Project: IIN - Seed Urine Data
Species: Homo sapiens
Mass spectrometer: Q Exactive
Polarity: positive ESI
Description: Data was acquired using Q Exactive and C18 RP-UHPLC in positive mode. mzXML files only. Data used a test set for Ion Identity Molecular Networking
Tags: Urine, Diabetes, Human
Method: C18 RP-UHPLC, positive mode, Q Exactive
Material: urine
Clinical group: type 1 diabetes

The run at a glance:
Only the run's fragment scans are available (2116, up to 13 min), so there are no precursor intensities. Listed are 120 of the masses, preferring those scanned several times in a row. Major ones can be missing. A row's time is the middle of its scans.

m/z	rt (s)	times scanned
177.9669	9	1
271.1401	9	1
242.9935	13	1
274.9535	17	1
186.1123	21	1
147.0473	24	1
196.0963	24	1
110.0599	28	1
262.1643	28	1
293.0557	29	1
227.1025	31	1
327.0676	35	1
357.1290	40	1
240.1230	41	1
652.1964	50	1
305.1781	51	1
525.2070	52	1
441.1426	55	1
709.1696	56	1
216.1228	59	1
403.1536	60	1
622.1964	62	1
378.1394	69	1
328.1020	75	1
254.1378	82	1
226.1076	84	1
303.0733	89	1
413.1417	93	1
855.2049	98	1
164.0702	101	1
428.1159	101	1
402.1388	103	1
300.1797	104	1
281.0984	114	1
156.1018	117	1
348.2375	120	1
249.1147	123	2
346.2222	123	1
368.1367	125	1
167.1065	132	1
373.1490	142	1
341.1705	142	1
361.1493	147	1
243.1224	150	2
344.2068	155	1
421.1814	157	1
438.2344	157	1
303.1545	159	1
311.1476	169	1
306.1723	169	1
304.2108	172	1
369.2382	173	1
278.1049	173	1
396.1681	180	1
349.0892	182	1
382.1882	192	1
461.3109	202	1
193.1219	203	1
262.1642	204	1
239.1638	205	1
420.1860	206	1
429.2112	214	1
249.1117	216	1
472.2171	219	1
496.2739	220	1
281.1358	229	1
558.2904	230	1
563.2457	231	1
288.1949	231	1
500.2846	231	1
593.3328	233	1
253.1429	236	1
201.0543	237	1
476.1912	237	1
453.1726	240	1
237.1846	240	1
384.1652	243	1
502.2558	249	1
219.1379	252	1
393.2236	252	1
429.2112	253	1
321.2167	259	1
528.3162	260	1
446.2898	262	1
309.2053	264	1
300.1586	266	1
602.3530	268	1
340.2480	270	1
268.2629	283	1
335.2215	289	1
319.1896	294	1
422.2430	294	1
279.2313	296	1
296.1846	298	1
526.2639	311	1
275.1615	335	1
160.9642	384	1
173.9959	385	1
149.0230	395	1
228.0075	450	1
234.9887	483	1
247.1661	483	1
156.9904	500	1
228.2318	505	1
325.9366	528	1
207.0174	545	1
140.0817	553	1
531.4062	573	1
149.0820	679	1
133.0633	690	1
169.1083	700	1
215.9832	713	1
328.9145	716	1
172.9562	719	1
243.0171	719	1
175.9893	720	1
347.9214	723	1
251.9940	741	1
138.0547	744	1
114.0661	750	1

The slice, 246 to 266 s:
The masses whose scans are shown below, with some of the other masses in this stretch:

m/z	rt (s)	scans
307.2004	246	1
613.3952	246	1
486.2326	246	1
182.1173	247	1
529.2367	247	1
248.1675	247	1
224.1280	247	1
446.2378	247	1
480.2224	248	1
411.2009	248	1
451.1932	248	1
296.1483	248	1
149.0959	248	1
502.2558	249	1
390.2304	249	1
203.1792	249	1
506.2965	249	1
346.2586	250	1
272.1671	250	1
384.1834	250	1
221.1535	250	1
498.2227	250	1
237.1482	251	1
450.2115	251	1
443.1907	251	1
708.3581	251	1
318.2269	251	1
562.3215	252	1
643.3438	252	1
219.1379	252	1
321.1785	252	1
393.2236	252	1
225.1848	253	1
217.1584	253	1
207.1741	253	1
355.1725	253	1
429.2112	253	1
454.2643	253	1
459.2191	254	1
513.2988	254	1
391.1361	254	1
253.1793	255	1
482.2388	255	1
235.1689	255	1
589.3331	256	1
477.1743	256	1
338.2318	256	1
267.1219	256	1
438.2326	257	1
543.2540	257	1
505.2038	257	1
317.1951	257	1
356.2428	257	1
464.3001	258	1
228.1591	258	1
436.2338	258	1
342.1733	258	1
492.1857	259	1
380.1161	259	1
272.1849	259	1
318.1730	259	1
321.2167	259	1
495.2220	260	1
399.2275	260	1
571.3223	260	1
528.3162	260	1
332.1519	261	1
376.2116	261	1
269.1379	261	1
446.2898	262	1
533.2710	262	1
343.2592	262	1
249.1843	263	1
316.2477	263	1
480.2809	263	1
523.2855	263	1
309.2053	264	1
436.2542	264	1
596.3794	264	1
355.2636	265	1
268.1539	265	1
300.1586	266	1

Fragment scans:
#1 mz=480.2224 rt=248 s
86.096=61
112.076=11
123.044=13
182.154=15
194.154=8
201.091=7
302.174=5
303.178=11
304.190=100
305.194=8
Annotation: Ion C24H34NO9+, likely [M+H]+ of C24H33NO9; structure open.
Annotated peaks: m/z 86.096 C5H12N+ | m/z 112.076 C6H10NO+ | m/z 123.044 C7H7O2+ | m/z 182.154 C11H20NO+ | m/z 194.154 C12H20NO+ | m/z 201.091 C13H13O2+ | m/z 302.174 C18H24NO3+ | m/z 304.190 C18H26NO3+

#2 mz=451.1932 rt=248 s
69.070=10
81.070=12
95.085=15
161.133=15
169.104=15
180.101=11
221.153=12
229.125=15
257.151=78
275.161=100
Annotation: Ion C21H32NaO9+, likely [M+Na]+ of C21H32O9; structure open.
Annotated peaks: m/z 69.070 C5H9+ | m/z 81.070 C6H9+ | m/z 95.085 C7H11+ | m/z 161.133 C12H17+ | m/z 221.153 C14H21O2+ | m/z 257.151 C15H22NaO2+ | m/z 275.161 C15H24NaO3+

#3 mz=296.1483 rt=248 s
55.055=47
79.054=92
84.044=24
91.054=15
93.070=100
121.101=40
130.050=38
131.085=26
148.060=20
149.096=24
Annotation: Ion C15H22NO5+, likely [M+H]+ of C15H21NO5; structure open. Likely class: Carboxylic acids and derivatives.
Annotated peaks: m/z 55.055 C4H7+ | m/z 79.054 C6H7+ | m/z 84.044 C4H6NO+ | m/z 91.054 C7H7+ | m/z 93.070 C7H9+ | m/z 121.101 C9H13+ | m/z 130.050 C5H8NO3+ | m/z 131.085 C10H11+ | m/z 148.060 C5H10NO4+ | m/z 149.096 C10H13O+

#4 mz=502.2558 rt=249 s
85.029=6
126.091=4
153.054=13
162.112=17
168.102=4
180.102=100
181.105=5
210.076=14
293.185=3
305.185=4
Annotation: Small ions: 162.112 C7H16NO3+, 153.054 C8H9O3+, 85.029 C4H5O2+.

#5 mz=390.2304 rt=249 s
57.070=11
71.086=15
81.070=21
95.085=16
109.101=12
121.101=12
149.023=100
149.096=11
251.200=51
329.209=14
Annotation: Tentative composition C19H36NO5S+. This ion alone may not settle the call.
Annotated peaks: m/z 57.070 C4H9+ | m/z 71.086 C5H11+ | m/z 81.070 C6H9+ | m/z 95.085 C7H11+ | m/z 109.101 C8H13+ | m/z 121.101 C9H13+ | m/z 149.023 C8H5O3+ | m/z 149.096 C10H13O+ | m/z 251.200 C16H27O2+

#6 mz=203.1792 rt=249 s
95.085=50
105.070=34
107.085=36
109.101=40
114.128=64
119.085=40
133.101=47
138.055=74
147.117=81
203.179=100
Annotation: Neutral losses: C4H8 to 147.117. Small ions: 147.117 C11H15+, 133.101 C10H13+, 119.085 C9H11+, 109.101 C8H13+, 107.085 C8H11+, 105.070 C8H9+, 95.085 C7H11+.

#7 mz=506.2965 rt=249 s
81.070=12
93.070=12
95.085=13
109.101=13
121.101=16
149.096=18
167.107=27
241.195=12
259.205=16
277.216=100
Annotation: Ion C24H44NO10+, likely [M+NH4]+ of C24H40O10; structure open. Likely class: Fatty Acyls.
Annotated peaks: m/z 81.070 C6H9+ | m/z 93.070 C7H9+ | m/z 95.085 C7H11+ | m/z 109.101 C8H13+ | m/z 121.101 C9H13+ | m/z 149.096 C10H13O+ | m/z 167.107 C10H15O2+ | m/z 241.195 C18H25+ | m/z 259.205 C18H27O+ | m/z 277.216 C18H29O2+

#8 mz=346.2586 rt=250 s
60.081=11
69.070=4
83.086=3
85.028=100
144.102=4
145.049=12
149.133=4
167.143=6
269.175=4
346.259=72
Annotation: Fragments are those of a acylcarnitine. Mass fits CAR 11:0;O, C18H35NO5, as [M+H]+.
Annotated peaks: m/z 60.081 C3H10N+ | m/z 85.028 C4H5O2+ | m/z 144.102 C7H14NO2+ | m/z 145.049 C6H9O4+ | m/z 149.133 C11H17+ | m/z 167.143 C11H19O+ | m/z 269.175 C15H25O4+ | m/z 346.259 C18H36NO5+ precursor

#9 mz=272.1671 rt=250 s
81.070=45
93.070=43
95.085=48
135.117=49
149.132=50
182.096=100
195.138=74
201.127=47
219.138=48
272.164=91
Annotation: Small ions: 149.132 C11H17+, 135.117 C10H15+, 95.085 C7H11+, 93.070 C7H9+, 81.070 C6H9+.

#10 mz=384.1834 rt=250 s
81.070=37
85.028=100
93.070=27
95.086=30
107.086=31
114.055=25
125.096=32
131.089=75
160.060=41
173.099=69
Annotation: Tentative composition C19H30NO5S+. This ion alone may not settle the call.
Annotated peaks: m/z 81.070 C6H9+ | m/z 85.028 C4H5O2+ | m/z 93.070 C7H9+ | m/z 95.086 C7H11+ | m/z 107.086 C8H11+ | m/z 114.055 C5H8NO2+ | m/z 125.096 C8H13O+ | m/z 131.089 C7H15S+ | m/z 160.060 C6H10NO4+ | m/z 173.099 C9H17OS+

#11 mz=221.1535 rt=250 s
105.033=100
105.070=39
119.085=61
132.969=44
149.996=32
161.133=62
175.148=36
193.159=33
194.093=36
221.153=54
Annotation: Ion C14H21O2+, likely [M+H]+ of C14H20O2; structure open.
Annotated peaks: m/z 105.033 C7H5O+ | m/z 105.070 C8H9+ | m/z 119.085 C9H11+ | m/z 161.133 C12H17+ | m/z 175.148 C13H19+ | m/z 193.159 C13H21O+ | m/z 221.153 C14H21O2+ precursor

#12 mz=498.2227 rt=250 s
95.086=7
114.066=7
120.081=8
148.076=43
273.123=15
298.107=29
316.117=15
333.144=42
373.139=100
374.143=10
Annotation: Tentative composition C26H32N3O7+.
Annotated peaks: m/z 95.086 C7H11+ | m/z 114.066 C4H8N3O+ | m/z 120.081 C8H10N+ | m/z 148.076 C9H10NO+ | m/z 273.123 C15H17N2O3+ | m/z 298.107 C17H16NO4+ | m/z 316.117 C17H18NO5+ | m/z 333.144 C17H21N2O5+ | m/z 373.139 C19H21N2O6+

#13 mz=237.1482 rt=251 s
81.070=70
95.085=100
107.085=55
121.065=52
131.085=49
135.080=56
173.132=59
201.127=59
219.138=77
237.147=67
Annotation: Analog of 8-[3-oxo-2-[(E)-pent-2-enyl]cyclopenten-1-yl]octanoic acid (CCC=CCC1=C(CCCCCCCC(=O)O)CCC1=O); mass difference -56.0626, -C4H8. That gives C14H20O3 ([M+H]+). Treat the relationship as a lead only.
Annotated peaks: m/z 81.070 C6H9+ | m/z 95.085 C7H11+ | m/z 107.085 C8H11+ | m/z 121.065 C8H9O+ | m/z 131.085 C10H11+ | m/z 135.080 C9H11O+ | m/z 173.132 C13H17+ | m/z 201.127 C14H17O+ | m/z 219.138 C14H19O2+ | m/z 237.147 C14H21O3+ precursor

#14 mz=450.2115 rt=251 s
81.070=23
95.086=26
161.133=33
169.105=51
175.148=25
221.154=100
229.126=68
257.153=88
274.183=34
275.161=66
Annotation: Small ions: 161.133 C12H17+, 95.086 C7H11+, 81.070 C6H9+.

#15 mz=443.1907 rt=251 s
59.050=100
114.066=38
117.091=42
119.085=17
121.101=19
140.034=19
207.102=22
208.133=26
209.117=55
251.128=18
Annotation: Tentative composition C21H31O10+.
Annotated peaks: m/z 59.050 C3H7O+ | m/z 117.091 C6H13O2+ | m/z 119.085 C9H11+ | m/z 121.101 C9H13+ | m/z 207.102 C12H15O3+ | m/z 209.117 C12H17O3+ | m/z 251.128 C14H19O4+

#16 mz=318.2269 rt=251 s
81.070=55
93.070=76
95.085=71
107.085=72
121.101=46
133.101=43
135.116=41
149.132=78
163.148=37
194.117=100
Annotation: Tentative composition C16H32NO5+. This scan alone may not settle the call.
Annotated peaks: m/z 81.070 C6H9+ | m/z 93.070 C7H9+ | m/z 95.085 C7H11+ | m/z 107.085 C8H11+ | m/z 121.101 C9H13+ | m/z 133.101 C10H13+ | m/z 135.116 C10H15+ | m/z 149.132 C11H17+ | m/z 163.148 C12H19+

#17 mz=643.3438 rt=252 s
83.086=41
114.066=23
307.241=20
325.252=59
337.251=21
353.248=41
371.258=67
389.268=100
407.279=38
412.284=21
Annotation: Small ions: 83.086 C6H11+.

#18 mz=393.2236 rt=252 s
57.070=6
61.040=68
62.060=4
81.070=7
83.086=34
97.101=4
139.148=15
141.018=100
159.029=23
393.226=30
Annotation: Tentative composition C22H33O6+.
Annotated peaks: m/z 57.070 C4H9+ | m/z 81.070 C6H9+ | m/z 83.086 C6H11+ | m/z 97.101 C7H13+ | m/z 139.148 C10H19+ | m/z 141.018 C6H5O4+ | m/z 159.029 C6H7O5+ | m/z 393.226 C22H33O6+ precursor

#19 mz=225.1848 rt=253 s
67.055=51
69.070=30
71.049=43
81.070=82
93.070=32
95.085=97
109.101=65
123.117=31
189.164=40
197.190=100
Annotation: Ion formula C14H25O2+; adduct and structure open.
Annotated peaks: m/z 67.055 C5H7+ | m/z 69.070 C5H9+ | m/z 71.049 C4H7O+ | m/z 81.070 C6H9+ | m/z 93.070 C7H9+ | m/z 95.085 C7H11+ | m/z 109.101 C8H13+ | m/z 123.117 C9H15+ | m/z 189.164 C14H21+ | m/z 197.190 C13H25O+

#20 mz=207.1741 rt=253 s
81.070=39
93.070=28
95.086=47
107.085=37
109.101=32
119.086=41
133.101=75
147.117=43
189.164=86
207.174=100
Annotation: Formula only (level 4): ion C14H23O+; adduct uncertain.
Annotated peaks: m/z 81.070 C6H9+ | m/z 93.070 C7H9+ | m/z 95.086 C7H11+ | m/z 107.085 C8H11+ | m/z 109.101 C8H13+ | m/z 119.086 C9H11+ | m/z 133.101 C10H13+ | m/z 147.117 C11H15+ | m/z 189.164 C14H21+ | m/z 207.174 C14H23O+ precursor

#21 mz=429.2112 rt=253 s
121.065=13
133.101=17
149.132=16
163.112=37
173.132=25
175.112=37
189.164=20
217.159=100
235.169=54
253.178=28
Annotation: Ion C21H33O9+, likely [M+H]+ of C21H32O9; structure open.
Annotated peaks: m/z 121.065 C8H9O+ | m/z 133.101 C10H13+ | m/z 149.132 C11H17+ | m/z 163.112 C11H15O+ | m/z 173.132 C13H17+ | m/z 175.112 C12H15O+ | m/z 189.164 C14H21+ | m/z 217.159 C15H21O+ | m/z 235.169 C15H23O2+

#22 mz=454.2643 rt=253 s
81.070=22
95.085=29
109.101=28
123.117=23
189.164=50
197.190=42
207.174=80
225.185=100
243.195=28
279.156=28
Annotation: Ion C20H40NO10+, likely [M+NH4]+ of C20H36O10; structure open. Likely class: Fatty Acyls.
Annotated peaks: m/z 81.070 C6H9+ | m/z 95.085 C7H11+ | m/z 109.101 C8H13+ | m/z 123.117 C9H15+ | m/z 189.164 C14H21+ | m/z 197.190 C13H25O+ | m/z 207.174 C14H23O+ | m/z 225.185 C14H25O2+ | m/z 243.195 C14H27O3+

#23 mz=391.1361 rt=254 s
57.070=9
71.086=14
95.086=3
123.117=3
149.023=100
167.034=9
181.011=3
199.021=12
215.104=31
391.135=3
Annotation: Ion C18H24NaO8+, likely [M+Na]+ of C18H24O8; structure open. Likely class: Organooxygen compounds.
Annotated peaks: m/z 57.070 C4H9+ | m/z 71.086 C5H11+ | m/z 149.023 C8H5O3+ | m/z 167.034 C8H7O4+ | m/z 199.021 C6H8NaO6+ | m/z 215.104 C12H16NaO2+ | m/z 391.135 C18H24NaO8+ precursor

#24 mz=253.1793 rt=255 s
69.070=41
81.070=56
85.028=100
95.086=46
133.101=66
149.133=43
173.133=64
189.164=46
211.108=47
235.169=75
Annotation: Ion formula C15H25O3+; adduct and structure open.
Annotated peaks: m/z 69.070 C5H9+ | m/z 81.070 C6H9+ | m/z 85.028 C4H5O2+ | m/z 95.086 C7H11+ | m/z 133.101 C10H13+ | m/z 149.133 C11H17+ | m/z 173.133 C13H17+ | m/z 189.164 C14H21+ | m/z 235.169 C15H23O2+

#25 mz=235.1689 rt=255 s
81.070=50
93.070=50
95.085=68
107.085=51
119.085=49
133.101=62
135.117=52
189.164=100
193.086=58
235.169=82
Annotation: Ion formula C15H23O2+; adduct and structure open.
Annotated peaks: m/z 81.070 C6H9+ | m/z 93.070 C7H9+ | m/z 95.085 C7H11+ | m/z 107.085 C8H11+ | m/z 119.085 C9H11+ | m/z 133.101 C10H13+ | m/z 135.117 C10H15+ | m/z 189.164 C14H21+ | m/z 235.169 C15H23O2+ precursor

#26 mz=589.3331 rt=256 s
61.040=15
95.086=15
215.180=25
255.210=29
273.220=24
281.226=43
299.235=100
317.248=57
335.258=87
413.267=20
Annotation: Small ions: 95.086 C7H11+.

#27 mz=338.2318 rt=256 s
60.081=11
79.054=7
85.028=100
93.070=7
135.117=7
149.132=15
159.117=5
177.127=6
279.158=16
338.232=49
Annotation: [M+H]+ of CAR 12:3, C19H31NO4 (rule-based lipid annotation).
Annotated peaks: m/z 60.081 C3H10N+ | m/z 79.054 C6H7+ | m/z 85.028 C4H5O2+ | m/z 93.070 C7H9+ | m/z 135.117 C10H15+ | m/z 149.132 C11H17+ | m/z 159.117 C12H15+ | m/z 177.127 C12H17O+ | m/z 279.158 C16H23O4+ | m/z 338.232 C19H32NO4+ precursor

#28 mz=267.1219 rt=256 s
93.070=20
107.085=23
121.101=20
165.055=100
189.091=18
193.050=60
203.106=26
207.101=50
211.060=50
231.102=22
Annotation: Ion formula C14H19O5+; adduct and structure open.
Annotated peaks: m/z 93.070 C7H9+ | m/z 107.085 C8H11+ | m/z 121.101 C9H13+ | m/z 165.055 C9H9O3+ | m/z 189.091 C12H13O2+ | m/z 193.050 C10H9O4+ | m/z 203.106 C13H15O2+ | m/z 207.101 C12H15O3+ | m/z 211.060 C10H11O5+ | m/z 231.102 C14H15O3+

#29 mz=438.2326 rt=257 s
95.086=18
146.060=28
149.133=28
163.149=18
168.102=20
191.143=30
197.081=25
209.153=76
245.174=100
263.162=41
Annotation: Ion formula C19H36NO10+; adduct and structure open.
Annotated peaks: m/z 95.086 C7H11+ | m/z 149.133 C11H17+ | m/z 163.149 C12H19+ | m/z 168.102 C9H14NO2+ | m/z 191.143 C13H19O+ | m/z 197.081 C10H13O4+ | m/z 209.153 C13H21O2+ | m/z 245.174 C13H25O4+

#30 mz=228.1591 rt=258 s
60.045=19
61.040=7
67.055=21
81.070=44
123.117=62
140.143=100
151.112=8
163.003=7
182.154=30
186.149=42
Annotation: Ion C12H22NO3+, likely [M+H]+ of C12H21NO3; structure open. Likely class: Carboxylic acids and derivatives.
Annotated peaks: m/z 60.045 C2H6NO+ | m/z 67.055 C5H7+ | m/z 81.070 C6H9+ | m/z 123.117 C9H15+ | m/z 140.143 C9H18N+ | m/z 151.112 C10H15O+ | m/z 182.154 C11H20NO+ | m/z 186.149 C10H20NO2+
Ranked candidates for C12H21NO3 [M+H]+: 0.13 CCCCCC=CCC(NC(C)=O)C(=O)O (in silico) | 0.87 not listed

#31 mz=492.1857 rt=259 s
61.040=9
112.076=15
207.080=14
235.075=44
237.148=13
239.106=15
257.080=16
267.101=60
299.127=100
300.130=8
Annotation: Ion C24H30NO10+, likely [M+NH4]+ of C24H26O10; structure open.
Annotated peaks: m/z 207.080 C15H11O+ | m/z 235.075 C16H11O2+ | m/z 237.148 C14H21O3+ | m/z 239.106 C16H15O2+ | m/z 257.080 C15H13O4+ | m/z 267.101 C17H15O3+ | m/z 299.127 C18H19O4+

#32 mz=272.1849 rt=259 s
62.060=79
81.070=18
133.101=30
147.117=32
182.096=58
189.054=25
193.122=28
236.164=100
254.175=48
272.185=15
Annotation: Ion formula C14H26NO4+; adduct and structure open.
Annotated peaks: m/z 62.060 C2H8NO+ | m/z 81.070 C6H9+ | m/z 133.101 C10H13+ | m/z 147.117 C11H15+ | m/z 193.122 C12H17O2+ | m/z 236.164 C14H22NO2+ | m/z 254.175 C14H24NO3+ | m/z 272.185 C14H26NO4+ precursor

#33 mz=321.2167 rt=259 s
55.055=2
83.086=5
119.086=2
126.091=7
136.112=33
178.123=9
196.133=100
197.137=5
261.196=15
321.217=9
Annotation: Tentative composition C18H29N2O3+.
Annotated peaks: m/z 83.086 C6H11+ | m/z 126.091 C7H12NO+ | m/z 136.112 C9H14N+ | m/z 178.123 C11H16NO+ | m/z 196.133 C11H18NO2+ | m/z 261.196 C16H25N2O+ | m/z 321.217 C18H29N2O3+ precursor

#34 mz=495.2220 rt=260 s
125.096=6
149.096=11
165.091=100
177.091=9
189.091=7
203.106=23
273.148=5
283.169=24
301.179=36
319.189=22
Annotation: Ion formula C25H35O10+; adduct and structure open.
Annotated peaks: m/z 125.096 C8H13O+ | m/z 149.096 C10H13O+ | m/z 165.091 C10H13O2+ | m/z 177.091 C11H13O2+ | m/z 189.091 C12H13O2+ | m/z 203.106 C13H15O2+ | m/z 273.148 C17H21O3+ | m/z 283.169 C19H23O2+ | m/z 301.179 C19H25O3+ | m/z 319.189 C19H27O4+

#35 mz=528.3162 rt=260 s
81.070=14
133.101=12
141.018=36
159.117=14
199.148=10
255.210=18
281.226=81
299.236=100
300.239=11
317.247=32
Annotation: Ion C27H46NO9+, likely [M+NH4]+ of C27H42O9; structure open. Likely class: Steroids and steroid derivatives.
Annotated peaks: m/z 81.070 C6H9+ | m/z 133.101 C10H13+ | m/z 141.018 C6H5O4+ | m/z 159.117 C12H15+ | m/z 199.148 C15H19+ | m/z 255.210 C19H27+ | m/z 281.226 C21H29+ | m/z 299.236 C21H31O+ | m/z 317.247 C21H33O2+

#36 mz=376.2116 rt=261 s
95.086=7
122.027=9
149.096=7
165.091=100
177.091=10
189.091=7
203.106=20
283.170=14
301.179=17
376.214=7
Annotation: Ion formula C21H30NO5+; adduct and structure open.
Annotated peaks: m/z 95.086 C7H11+ | m/z 149.096 C10H13O+ | m/z 165.091 C10H13O2+ | m/z 177.091 C11H13O2+ | m/z 189.091 C12H13O2+ | m/z 203.106 C13H15O2+ | m/z 283.170 C19H23O2+ | m/z 301.179 C19H25O3+ | m/z 376.214 C21H30NO5+ precursor

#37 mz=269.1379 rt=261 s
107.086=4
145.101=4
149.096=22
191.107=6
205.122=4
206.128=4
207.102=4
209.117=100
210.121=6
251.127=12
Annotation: Ion formula C14H21O5+; adduct and structure open.
Annotated peaks: m/z 107.086 C8H11+ | m/z 149.096 C10H13O+ | m/z 191.107 C12H15O2+ | m/z 205.122 C13H17O2+ | m/z 207.102 C12H15O3+ | m/z 209.117 C12H17O3+ | m/z 251.127 C14H19O4+

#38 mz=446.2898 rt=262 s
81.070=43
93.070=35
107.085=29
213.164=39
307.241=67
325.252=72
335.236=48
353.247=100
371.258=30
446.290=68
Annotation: Ion formula C26H40NO5+; adduct and structure open. Likely class: Steroids and steroid derivatives.
Annotated peaks: m/z 81.070 C6H9+ | m/z 93.070 C7H9+ | m/z 107.085 C8H11+ | m/z 213.164 C16H21+ | m/z 307.241 C23H31+ | m/z 325.252 C23H33O+ | m/z 335.236 C24H31O+ | m/z 353.247 C24H33O2+ | m/z 371.258 C24H35O3+ | m/z 446.290 C26H40NO5+ precursor

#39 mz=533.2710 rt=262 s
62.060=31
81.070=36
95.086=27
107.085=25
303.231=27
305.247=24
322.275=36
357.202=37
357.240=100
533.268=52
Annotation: Elutes with scan 35, and together they fit one molecule, C27H42O9, as [M+NH4]+ there and [M+Na]+ here. Without that clue: Neutral losses: C6H8O6 to 357.240. Small ions: 107.085 C8H11+, 95.086 C7H11+, 81.070 C6H9+, 62.060 C2H8NO+.

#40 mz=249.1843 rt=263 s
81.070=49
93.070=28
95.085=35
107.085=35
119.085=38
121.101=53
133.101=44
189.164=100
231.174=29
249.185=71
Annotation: Ion formula C16H25O2+; adduct and structure open.
Annotated peaks: m/z 81.070 C6H9+ | m/z 93.070 C7H9+ | m/z 95.085 C7H11+ | m/z 107.085 C8H11+ | m/z 119.085 C9H11+ | m/z 121.101 C9H13+ | m/z 133.101 C10H13+ | m/z 189.164 C14H21+ | m/z 231.174 C16H23O+ | m/z 249.185 C16H25O2+ precursor

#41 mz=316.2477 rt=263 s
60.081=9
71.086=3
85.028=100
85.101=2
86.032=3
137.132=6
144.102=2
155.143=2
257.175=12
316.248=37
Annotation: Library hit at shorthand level: CAR 10:0 | C17H33NO4 | [M+H]+. Class: acylcarnitine.
Annotated peaks: m/z 60.081 C3H10N+ | m/z 71.086 C5H11+ | m/z 85.028 C4H5O2+ | m/z 85.101 C6H13+ | m/z 144.102 C7H14NO2+ | m/z 155.143 C10H19O+ | m/z 257.175 C14H25O4+ | m/z 316.248 C17H34NO4+ precursor

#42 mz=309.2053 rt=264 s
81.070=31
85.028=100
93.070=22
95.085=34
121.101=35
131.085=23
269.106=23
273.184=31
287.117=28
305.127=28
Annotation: Ion formula C18H29O4+; adduct and structure open.
Annotated peaks: m/z 81.070 C6H9+ | m/z 85.028 C4H5O2+ | m/z 93.070 C7H9+ | m/z 95.085 C7H11+ | m/z 121.101 C9H13+ | m/z 131.085 C10H11+ | m/z 273.184 C18H25O2+

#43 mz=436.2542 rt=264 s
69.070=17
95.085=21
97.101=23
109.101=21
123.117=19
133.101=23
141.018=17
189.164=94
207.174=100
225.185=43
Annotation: Ion C20H38NO9+, likely [M+NH4]+ of C20H34O9; structure open.
Annotated peaks: m/z 69.070 C5H9+ | m/z 95.085 C7H11+ | m/z 97.101 C7H13+ | m/z 109.101 C8H13+ | m/z 123.117 C9H15+ | m/z 133.101 C10H13+ | m/z 141.018 C6H5O4+ | m/z 189.164 C14H21+ | m/z 207.174 C14H23O+ | m/z 225.185 C14H25O2+

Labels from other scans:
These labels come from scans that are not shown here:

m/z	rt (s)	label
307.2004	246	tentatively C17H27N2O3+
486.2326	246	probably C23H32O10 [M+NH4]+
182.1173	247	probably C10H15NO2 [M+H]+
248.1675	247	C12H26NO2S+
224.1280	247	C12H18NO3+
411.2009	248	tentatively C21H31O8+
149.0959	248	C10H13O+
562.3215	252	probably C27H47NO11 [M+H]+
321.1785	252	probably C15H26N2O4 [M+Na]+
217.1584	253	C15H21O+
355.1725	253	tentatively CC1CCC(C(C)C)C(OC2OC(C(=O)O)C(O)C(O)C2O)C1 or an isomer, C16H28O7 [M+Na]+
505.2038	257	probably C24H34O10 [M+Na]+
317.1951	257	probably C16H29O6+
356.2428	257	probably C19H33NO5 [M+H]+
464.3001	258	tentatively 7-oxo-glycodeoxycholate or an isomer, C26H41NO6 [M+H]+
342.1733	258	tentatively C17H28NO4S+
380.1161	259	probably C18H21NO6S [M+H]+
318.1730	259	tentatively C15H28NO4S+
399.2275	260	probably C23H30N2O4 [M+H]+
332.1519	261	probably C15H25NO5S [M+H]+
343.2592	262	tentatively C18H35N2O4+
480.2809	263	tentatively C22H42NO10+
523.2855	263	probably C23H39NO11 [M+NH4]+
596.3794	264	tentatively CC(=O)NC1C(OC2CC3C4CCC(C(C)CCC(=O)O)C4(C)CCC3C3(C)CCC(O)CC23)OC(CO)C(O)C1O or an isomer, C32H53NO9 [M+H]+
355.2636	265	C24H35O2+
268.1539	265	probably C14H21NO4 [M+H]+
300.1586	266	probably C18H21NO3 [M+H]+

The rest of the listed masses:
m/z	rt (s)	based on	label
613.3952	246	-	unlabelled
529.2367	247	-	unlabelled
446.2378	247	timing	probably [M+NH4]+ of the molecule that gives 451.1932 (C21H32O9)
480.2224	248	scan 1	probably C24H33NO9 [M+H]+
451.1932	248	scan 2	probably C21H32O9 [M+Na]+
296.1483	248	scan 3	probably C15H21NO5 [M+H]+
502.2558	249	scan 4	unlabelled
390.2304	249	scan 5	tentatively C19H36NO5S+
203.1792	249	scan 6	unlabelled
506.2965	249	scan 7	probably C24H40O10 [M+NH4]+
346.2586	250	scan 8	CAR 11:0;O, C18H35NO5 [M+H]+
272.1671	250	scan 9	unlabelled
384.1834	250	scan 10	tentatively C19H30NO5S+
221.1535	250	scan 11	probably C14H20O2 [M+H]+
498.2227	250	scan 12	tentatively C26H32N3O7+
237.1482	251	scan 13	probably C14H20O3 [M+H]+
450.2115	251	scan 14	unlabelled
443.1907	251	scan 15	tentatively C21H31O10+
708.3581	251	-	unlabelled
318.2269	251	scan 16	tentatively C16H32NO5+
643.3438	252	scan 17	unlabelled
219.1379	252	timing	probably [M+H-H2O]+ of the molecule that gives 237.1482 (C14H20O3)
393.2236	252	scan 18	tentatively C22H33O6+
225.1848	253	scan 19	C14H25O2+
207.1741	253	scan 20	C14H23O+
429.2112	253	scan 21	probably C21H32O9 [M+H]+
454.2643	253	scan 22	probably C20H36O10 [M+NH4]+
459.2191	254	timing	probably [M+Na]+ of the molecule that gives 454.2643 (C20H36O10)
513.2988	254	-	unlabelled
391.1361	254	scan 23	probably C18H24O8 [M+Na]+
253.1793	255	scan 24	C15H25O3+
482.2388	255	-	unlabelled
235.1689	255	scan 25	C15H23O2+
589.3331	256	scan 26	unlabelled
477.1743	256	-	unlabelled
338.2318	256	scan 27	CAR 12:3, C19H31NO4 [M+H]+
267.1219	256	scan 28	C14H19O5+
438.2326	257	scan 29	C19H36NO10+
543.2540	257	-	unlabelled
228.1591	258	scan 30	probably C12H21NO3 [M+H]+
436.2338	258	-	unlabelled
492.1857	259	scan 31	probably C24H26O10 [M+NH4]+
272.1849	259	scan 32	C14H26NO4+
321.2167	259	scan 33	tentatively C18H29N2O3+
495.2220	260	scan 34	C25H35O10+
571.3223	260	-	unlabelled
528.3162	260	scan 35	probably C27H42O9 [M+NH4]+
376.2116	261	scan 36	C21H30NO5+
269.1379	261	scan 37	C14H21O5+
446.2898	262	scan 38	C26H40NO5+
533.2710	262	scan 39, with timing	probably [M+Na]+ of the molecule that gives 528.3162 (C27H42O9)
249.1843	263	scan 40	C16H25O2+
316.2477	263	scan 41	putatively CAR 10:0, C17H33NO4 [M+H]+
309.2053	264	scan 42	C18H29O4+
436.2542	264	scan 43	probably C20H34O9 [M+NH4]+

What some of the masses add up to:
- At 248 s, 2 masses probably come from one molecule, C21H32O9: 451.1932 [M+Na]+ and 446.2378 [M+NH4]+.
- At 251 s, 2 masses probably come from one molecule, C14H20O3: 237.1482 [M+H]+ and 219.1379 [M+H-H2O]+.
- At 253 s, 2 masses probably come from one molecule, C20H36O10: 454.2643 [M+NH4]+ and 459.2191 [M+Na]+.
- At 260 s, 2 masses probably come from one molecule, C27H42O9: 528.3162 [M+NH4]+ and 533.2710 [M+Na]+.